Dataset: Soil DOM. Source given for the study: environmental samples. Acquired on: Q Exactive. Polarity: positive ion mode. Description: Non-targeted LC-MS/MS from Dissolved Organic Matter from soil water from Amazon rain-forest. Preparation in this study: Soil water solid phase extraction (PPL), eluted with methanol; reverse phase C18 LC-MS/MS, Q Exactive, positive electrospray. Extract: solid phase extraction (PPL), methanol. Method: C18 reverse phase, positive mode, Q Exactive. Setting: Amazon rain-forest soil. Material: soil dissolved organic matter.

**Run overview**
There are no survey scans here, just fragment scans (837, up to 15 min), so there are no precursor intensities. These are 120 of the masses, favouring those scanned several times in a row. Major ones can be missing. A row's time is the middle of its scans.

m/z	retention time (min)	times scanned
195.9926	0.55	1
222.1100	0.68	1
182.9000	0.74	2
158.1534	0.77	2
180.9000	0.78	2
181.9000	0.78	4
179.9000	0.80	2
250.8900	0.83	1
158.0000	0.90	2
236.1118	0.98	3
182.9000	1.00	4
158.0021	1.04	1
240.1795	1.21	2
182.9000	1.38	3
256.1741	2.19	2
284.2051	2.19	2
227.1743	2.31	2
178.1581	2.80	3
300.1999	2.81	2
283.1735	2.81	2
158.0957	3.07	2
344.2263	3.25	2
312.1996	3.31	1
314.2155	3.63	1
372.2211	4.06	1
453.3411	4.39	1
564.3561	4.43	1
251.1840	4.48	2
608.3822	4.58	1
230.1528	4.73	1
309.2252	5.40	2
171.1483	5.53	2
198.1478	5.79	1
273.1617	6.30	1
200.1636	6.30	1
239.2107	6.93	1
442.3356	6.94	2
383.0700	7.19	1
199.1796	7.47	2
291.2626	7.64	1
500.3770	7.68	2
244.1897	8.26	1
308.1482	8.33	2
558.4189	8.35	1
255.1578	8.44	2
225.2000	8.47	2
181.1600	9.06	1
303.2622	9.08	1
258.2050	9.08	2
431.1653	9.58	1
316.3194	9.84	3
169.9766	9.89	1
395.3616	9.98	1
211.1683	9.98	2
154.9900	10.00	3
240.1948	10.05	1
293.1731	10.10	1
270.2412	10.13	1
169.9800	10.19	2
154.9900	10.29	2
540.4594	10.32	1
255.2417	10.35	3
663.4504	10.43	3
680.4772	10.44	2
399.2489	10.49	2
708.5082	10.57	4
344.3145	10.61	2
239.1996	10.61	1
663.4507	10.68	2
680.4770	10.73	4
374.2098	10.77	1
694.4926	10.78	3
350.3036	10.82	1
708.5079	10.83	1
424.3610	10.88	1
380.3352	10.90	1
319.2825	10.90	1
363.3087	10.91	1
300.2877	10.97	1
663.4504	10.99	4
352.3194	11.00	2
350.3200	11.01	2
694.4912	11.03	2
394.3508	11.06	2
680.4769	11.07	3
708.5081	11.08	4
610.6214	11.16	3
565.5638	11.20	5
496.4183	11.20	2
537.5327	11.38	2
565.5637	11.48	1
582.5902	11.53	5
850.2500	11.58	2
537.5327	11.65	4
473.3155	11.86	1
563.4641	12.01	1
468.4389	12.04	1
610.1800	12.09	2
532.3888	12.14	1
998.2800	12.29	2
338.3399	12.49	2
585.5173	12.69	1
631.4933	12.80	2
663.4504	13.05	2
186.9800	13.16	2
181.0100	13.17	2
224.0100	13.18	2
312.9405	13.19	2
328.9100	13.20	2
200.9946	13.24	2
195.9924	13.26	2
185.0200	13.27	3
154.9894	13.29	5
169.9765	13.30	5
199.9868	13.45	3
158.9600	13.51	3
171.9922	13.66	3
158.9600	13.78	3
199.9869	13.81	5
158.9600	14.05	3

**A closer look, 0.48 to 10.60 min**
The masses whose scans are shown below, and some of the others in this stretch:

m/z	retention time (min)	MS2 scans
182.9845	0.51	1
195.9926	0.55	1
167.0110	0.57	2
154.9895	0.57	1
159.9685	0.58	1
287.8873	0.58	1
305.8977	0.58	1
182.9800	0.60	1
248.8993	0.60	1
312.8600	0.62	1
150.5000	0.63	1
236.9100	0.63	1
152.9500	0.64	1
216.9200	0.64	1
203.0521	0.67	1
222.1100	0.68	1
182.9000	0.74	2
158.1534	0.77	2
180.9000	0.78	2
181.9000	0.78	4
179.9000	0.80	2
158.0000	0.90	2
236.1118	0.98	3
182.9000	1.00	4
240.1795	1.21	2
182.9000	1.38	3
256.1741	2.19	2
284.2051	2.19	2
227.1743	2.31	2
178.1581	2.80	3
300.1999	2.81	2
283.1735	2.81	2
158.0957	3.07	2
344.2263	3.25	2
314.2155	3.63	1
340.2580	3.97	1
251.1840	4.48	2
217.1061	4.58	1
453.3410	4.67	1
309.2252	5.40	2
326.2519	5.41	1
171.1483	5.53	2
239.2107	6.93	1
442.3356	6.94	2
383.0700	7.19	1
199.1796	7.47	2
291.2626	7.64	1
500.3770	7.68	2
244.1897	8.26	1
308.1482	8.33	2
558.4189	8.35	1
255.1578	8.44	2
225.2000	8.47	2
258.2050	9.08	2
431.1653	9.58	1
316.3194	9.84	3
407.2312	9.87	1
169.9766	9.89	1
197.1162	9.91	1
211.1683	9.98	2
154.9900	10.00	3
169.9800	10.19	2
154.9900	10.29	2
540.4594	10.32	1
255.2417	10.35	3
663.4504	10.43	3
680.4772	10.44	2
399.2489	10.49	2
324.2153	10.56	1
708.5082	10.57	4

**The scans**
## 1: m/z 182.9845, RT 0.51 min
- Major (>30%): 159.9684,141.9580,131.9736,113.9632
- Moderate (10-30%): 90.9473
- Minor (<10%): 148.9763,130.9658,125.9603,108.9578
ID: Reads as iron adduct ion (FeC5H7N2O2+). Confidence 0.91.

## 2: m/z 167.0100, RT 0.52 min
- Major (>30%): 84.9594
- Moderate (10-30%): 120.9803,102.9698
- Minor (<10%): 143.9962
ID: Reads as calcium adduct ion (CaC3H8N2O2Na+). Confidence 0.86.

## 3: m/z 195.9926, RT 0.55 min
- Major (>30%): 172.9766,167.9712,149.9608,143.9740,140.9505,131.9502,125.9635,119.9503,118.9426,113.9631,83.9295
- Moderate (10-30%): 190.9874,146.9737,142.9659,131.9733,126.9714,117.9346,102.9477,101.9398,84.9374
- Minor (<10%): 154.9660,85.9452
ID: Reads as inorganic or metal-containing ion. Confidence 0.80.

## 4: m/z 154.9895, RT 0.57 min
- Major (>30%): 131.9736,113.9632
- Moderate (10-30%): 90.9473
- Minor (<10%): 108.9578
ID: Reads as inorganic or metal-containing ion. Confidence 0.80.

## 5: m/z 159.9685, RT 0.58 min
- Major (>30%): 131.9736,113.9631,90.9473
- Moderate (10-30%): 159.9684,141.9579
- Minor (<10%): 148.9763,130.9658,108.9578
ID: Reads as inorganic or metal-containing ion. Confidence 0.80.

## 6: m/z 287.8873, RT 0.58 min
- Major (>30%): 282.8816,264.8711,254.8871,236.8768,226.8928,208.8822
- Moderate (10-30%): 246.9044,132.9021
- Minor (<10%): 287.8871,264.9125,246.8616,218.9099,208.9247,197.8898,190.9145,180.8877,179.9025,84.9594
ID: Reads as inorganic or metal-containing ion. Confidence 0.80.

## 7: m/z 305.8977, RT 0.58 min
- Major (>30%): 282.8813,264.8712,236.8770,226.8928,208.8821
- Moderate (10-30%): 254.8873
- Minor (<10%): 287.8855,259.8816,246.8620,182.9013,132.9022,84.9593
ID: Reads as inorganic or metal-containing ion. Confidence 0.80.

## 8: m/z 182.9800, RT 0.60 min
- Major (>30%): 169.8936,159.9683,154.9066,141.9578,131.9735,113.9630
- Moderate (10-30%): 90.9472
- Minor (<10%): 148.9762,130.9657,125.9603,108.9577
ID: Reads as inorganic or metal-containing ion. Confidence 0.80.

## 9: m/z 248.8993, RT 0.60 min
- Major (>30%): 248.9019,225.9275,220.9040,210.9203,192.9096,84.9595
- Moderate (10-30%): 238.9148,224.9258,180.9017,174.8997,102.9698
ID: Reads as inorganic or metal-containing ion. Confidence 0.80.

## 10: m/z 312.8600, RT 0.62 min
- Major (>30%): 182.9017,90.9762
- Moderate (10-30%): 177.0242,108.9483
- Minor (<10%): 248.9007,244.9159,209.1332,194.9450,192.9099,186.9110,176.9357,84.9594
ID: Reads as inorganic or metal-containing ion. Confidence 0.80.

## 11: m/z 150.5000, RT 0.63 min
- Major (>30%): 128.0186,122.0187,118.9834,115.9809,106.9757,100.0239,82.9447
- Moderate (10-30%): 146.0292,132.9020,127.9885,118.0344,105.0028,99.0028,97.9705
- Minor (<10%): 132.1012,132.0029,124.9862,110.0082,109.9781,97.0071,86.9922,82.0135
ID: No annotation.

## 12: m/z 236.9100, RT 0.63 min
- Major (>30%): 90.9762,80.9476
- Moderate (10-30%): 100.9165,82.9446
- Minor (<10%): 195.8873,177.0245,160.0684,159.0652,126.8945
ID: Reads as inorganic or metal-containing ion. Confidence 0.65.

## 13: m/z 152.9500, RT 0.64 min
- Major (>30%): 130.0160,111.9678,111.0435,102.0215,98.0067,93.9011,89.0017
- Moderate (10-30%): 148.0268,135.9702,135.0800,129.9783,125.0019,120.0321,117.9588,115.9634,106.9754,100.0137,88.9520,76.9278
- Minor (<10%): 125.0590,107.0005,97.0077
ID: Unknown.

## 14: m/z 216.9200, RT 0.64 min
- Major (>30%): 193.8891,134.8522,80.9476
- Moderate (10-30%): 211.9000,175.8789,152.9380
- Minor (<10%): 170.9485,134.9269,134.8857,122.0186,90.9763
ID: Reads as inorganic or metal-containing ion. Confidence 0.80.

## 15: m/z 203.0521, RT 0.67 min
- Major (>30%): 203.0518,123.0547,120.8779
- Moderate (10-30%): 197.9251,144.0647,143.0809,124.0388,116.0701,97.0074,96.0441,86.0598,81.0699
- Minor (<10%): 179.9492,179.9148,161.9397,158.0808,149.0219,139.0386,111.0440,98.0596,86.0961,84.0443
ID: Neutral losses: 3 H2O to 149.0219. Small ions: 124.0388 C6H6NO2+, 123.0547 C6H7N2O+, 96.0441 C5H6NO+.

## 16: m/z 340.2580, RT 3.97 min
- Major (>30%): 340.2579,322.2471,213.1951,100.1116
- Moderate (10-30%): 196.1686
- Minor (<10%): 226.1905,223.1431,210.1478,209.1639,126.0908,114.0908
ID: Composition C18H34N3O3+; not identified further. Confidence 0.97.
Fragment ions: m/z 100.1116 C6H14N+ | m/z 114.0908 C6H12NO+ | m/z 126.0908 C7H12NO+ | m/z 196.1686 C12H22NO+ | m/z 209.1639 C12H21N2O+ | m/z 210.1478 C12H20NO2+ | m/z 213.1951 C12H25N2O+ | m/z 223.1431 C12H19N2O2+ | m/z 226.1905 C12H24N3O+ | m/z 322.2471 C18H32N3O2+ | m/z 340.2579 precursor

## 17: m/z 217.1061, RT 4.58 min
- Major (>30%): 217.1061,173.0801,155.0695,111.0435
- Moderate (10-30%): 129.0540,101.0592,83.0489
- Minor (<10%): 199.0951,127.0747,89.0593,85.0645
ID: Composition C10H17O5+; not identified further. Confidence 0.99.
Fragment ions: m/z 83.0489 C5H7O+ | m/z 85.0645 C5H9O+ | m/z 89.0593 C4H9O2+ | m/z 101.0592 C5H9O2+ | m/z 111.0435 C6H7O2+ | m/z 127.0747 C7H11O2+ | m/z 129.0540 C6H9O3+ | m/z 155.0695 C8H11O3+ | m/z 173.0801 C8H13O4+ | m/z 199.0951 C10H15O4+ | m/z 217.1061 precursor

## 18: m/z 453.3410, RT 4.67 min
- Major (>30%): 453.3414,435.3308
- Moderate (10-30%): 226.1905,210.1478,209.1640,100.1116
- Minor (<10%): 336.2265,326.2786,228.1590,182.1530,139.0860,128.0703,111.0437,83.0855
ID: Composition C24H45N4O4+; not identified further. Confidence 1.00.
Fragment ions: m/z 83.0855 C6H11+ | m/z 100.1116 C6H14N+ | m/z 111.0437 C6H7O2+ | m/z 128.0703 C6H10NO2+ | m/z 139.0860 C7H11N2O+ | m/z 182.1530 C11H20NO+ | m/z 209.1640 C12H21N2O+ | m/z 210.1478 C12H20NO2+ | m/z 226.1905 C12H24N3O+ | m/z 228.1590 C12H22NO3+ | m/z 326.2786 C18H36N3O2+ | m/z 336.2265 C18H30N3O3+ | m/z 435.3308 C24H43N4O3+ | m/z 453.3414 precursor

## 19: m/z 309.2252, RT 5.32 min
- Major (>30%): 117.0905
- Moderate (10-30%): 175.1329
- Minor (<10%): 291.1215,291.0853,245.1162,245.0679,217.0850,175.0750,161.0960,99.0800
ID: Ion C15H33O6+, likely [M+H]+ of C15H32O6; structure open. Confidence 0.96.
Structure candidates for C15H32O6 [M+H]+, most likely first: PPG (5), CC(O)COC(C)COC(C)COC(C)COC(C)CO, p=19% | OCCCOCCCOCCCOCCCOCCCO, p=10% | CC(O)COCC(C)OC(C)COCC(C)OC(C)CO, p=8% | CC(O)COC(C)COCC(C)OCC(C)OCC(C)O, p=5% | CC(O)COCC(C)OCC(C)OCC(C)OCC(C)O (in silico), p=3% | something else, p=55%
Fragment ions: m/z 99.0800 C6H11O+ | m/z 117.0905 C6H13O2+ | m/z 161.0960 C11H13O+ | m/z 175.1329 C9H19O3+

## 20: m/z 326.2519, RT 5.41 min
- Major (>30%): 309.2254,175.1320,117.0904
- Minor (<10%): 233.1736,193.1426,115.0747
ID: Comes out with scan 19, and together they fit one molecule, C15H32O6, as [M+H]+ there and [M+NH4]+ here. [M+NH4]+ of C15H32O6; a weak lead is PPG (5), CC(O)COC(C)COC(C)COC(C)COC(C)CO or something close to it. Confidence 0.57.
Structure candidates for C15H32O6 [M+NH4]+, most likely first: PPG (5), CC(O)COC(C)COC(C)COC(C)COC(C)CO, p=33% | OCCCOCCCOCCCOCCCOCCCO, p=22% | CC(O)COCC(C)OCC(C)OCC(C)OCC(C)O (in silico), p=6% | CC(O)COC(C)COCC(C)OCC(C)OCC(C)O, p=4% | CC(O)COCC(C)OC(C)COCC(C)OC(C)CO, p=3% | something else, p=32%
Fragment ions: m/z 115.0747 C6H11O2+ | m/z 117.0904 C6H13O2+ | m/z 175.1320 C9H19O3+ | m/z 193.1426 C9H21O4+ | m/z 233.1736 C12H25O4+ | m/z 309.2254 C15H33O6+

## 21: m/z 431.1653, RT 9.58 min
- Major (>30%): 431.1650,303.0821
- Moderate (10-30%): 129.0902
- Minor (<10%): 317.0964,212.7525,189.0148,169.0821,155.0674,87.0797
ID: Ion C21H28NaO8+, likely [M+Na]+ of C21H28O8; structure open. Confidence 0.99.
Fragment ions: m/z 87.0797 C5H11O+ | m/z 129.0902 C7H13O2+ | m/z 155.0674 C6H12NaO3+ | m/z 169.0821 C7H14NaO3+ | m/z 189.0148 C8H6NaO4+ | m/z 303.0821 C14H16NaO6+ | m/z 431.1650 precursor

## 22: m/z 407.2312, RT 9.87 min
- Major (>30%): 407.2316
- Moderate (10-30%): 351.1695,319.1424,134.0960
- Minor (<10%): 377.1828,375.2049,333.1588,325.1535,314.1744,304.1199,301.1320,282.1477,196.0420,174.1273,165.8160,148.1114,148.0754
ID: Ion C25H31N2O3+, likely [M+H]+ of C25H30N2O3; structure open. Confidence 0.85.
Fragment ions: m/z 134.0960 C9H12N+ | m/z 148.0754 C9H10NO+ | m/z 148.1114 C10H14N+ | m/z 174.1273 C12H16N+ | m/z 282.1477 C18H20NO2+ | m/z 304.1199 C19H16N2O2+• | m/z 314.1744 C19H24NO3+ | m/z 319.1424 C20H19N2O2+ | m/z 325.1535 C19H21N2O3+ | m/z 333.1588 C21H21N2O2+ | m/z 351.1695 C21H23N2O3+ | m/z 375.2049 C24H27N2O2+ | m/z 407.2316 precursor

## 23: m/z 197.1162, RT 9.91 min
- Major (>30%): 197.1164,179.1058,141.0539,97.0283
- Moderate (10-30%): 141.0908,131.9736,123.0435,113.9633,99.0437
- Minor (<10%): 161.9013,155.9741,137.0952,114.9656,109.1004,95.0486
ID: Composition C11H17O3+; not identified further. Confidence 1.00.
Fragment ions: m/z 95.0486 C6H7O+ | m/z 97.0283 C5H5O2+ | m/z 99.0437 C5H7O2+ | m/z 109.1004 C8H13+ | m/z 123.0435 C7H7O2+ | m/z 137.0952 C9H13O+ | m/z 141.0539 C7H9O3+ | m/z 141.0908 C8H13O2+ | m/z 179.1058 C11H15O2+ | m/z 197.1164 precursor

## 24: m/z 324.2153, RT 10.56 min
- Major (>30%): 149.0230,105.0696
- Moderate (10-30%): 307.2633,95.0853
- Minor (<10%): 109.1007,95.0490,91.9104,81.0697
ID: Ion C18H30NO4+, likely [M+NH4]+ of C18H26O4; structure open. Confidence 0.86.
Fragment ions: m/z 81.0697 C6H9+ | m/z 95.0490 C6H7O+ | m/z 95.0853 C7H11+ | m/z 105.0696 C8H9+ | m/z 109.1007 C8H13+ | m/z 149.0230 C8H5O3+

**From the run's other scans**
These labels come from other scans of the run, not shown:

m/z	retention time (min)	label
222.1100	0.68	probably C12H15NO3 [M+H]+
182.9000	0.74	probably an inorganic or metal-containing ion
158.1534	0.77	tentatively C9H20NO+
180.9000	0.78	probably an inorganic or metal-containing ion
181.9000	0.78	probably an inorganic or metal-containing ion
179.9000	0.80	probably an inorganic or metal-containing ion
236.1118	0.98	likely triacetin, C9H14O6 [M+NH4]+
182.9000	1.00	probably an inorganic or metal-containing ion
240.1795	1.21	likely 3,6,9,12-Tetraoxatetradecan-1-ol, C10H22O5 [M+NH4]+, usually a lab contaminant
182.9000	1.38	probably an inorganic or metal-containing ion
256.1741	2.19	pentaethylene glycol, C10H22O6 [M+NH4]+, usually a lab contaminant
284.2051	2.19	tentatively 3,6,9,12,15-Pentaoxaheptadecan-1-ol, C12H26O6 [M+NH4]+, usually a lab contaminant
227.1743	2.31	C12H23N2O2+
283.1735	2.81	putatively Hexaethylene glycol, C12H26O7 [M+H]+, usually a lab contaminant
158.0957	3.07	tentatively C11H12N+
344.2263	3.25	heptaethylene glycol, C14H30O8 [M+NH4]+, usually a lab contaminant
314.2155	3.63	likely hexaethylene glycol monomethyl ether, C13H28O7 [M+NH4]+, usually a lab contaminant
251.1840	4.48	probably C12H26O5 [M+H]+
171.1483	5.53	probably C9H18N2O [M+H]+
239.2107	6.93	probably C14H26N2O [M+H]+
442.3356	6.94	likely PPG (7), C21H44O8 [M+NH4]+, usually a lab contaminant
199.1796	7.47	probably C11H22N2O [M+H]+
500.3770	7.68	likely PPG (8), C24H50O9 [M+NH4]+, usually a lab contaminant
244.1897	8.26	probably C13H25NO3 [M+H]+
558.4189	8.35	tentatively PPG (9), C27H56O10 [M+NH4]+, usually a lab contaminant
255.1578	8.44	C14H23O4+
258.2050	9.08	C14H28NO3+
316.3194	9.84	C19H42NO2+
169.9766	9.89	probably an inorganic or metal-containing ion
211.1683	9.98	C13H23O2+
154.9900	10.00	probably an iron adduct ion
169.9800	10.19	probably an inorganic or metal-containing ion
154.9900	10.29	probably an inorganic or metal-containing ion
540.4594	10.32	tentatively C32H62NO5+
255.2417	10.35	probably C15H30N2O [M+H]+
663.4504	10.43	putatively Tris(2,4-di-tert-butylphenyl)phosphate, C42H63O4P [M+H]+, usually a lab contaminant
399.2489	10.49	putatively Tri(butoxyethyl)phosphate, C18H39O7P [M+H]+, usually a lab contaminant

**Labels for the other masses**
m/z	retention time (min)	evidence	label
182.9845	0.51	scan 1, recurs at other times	probably an iron adduct ion (perhaps background, or a peak's tail)
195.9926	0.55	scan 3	probably an inorganic or metal-containing ion
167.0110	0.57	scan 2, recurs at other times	probably a calcium adduct ion (perhaps background, or a peak's tail)
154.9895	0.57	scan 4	probably an inorganic or metal-containing ion
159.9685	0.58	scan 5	probably an inorganic or metal-containing ion
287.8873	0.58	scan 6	probably an inorganic or metal-containing ion
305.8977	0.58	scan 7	probably an inorganic or metal-containing ion
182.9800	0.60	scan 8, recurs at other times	probably an inorganic or metal-containing ion (perhaps background, or a peak's tail)
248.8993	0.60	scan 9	probably an inorganic or metal-containing ion
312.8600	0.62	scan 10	probably an inorganic or metal-containing ion
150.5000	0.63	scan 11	unlabelled
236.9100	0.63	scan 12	probably an inorganic or metal-containing ion
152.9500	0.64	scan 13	unlabelled
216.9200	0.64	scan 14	probably an inorganic or metal-containing ion
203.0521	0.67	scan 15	unlabelled
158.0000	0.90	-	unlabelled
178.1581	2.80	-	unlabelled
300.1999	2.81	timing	probably [M+NH4]+ of the molecule that gives 283.1735 (putatively Hexaethylene glycol), usually a lab contaminant
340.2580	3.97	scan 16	C18H34N3O3+
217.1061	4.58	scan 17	C10H17O5+
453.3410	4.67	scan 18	C24H45N4O4+
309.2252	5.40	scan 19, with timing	probably [M+H]+ of the molecule that gives 326.2519 (tentatively PPG (5) or an isomer), usually a lab contaminant
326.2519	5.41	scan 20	tentatively PPG (5) or an isomer, C15H32O6 [M+NH4]+, usually a lab contaminant
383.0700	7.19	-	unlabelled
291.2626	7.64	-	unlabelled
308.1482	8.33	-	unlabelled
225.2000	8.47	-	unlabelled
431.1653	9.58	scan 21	probably C21H28O8 [M+Na]+
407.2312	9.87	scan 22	probably C25H30N2O3 [M+H]+
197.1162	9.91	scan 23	C11H17O3+
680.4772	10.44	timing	probably [M+NH4]+ of the molecule that gives 663.4504 (putatively Tris(2,4-di-tert-butylphenyl)phosphate), usually a lab contaminant
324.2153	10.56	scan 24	probably C18H26O4 [M+NH4]+
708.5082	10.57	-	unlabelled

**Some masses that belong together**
- At 2.81 min, 2 masses probably come from one molecule, putatively Hexaethylene glycol (C12H26O7), usually a lab contaminant: 283.1735 [M+H]+ and 300.1999 [M+NH4]+.
- At 5.41 min, 2 masses probably come from one molecule, tentatively PPG (5) or an isomer (C15H32O6), usually a lab contaminant: 326.2519 [M+NH4]+ and 309.2252 [M+H]+.
- At 10.43 min, 2 masses probably come from one molecule, putatively Tris(2,4-di-tert-butylphenyl)phosphate (C42H63O4P), usually a lab contaminant: 663.4504 [M+H]+ and 680.4772 [M+NH4]+.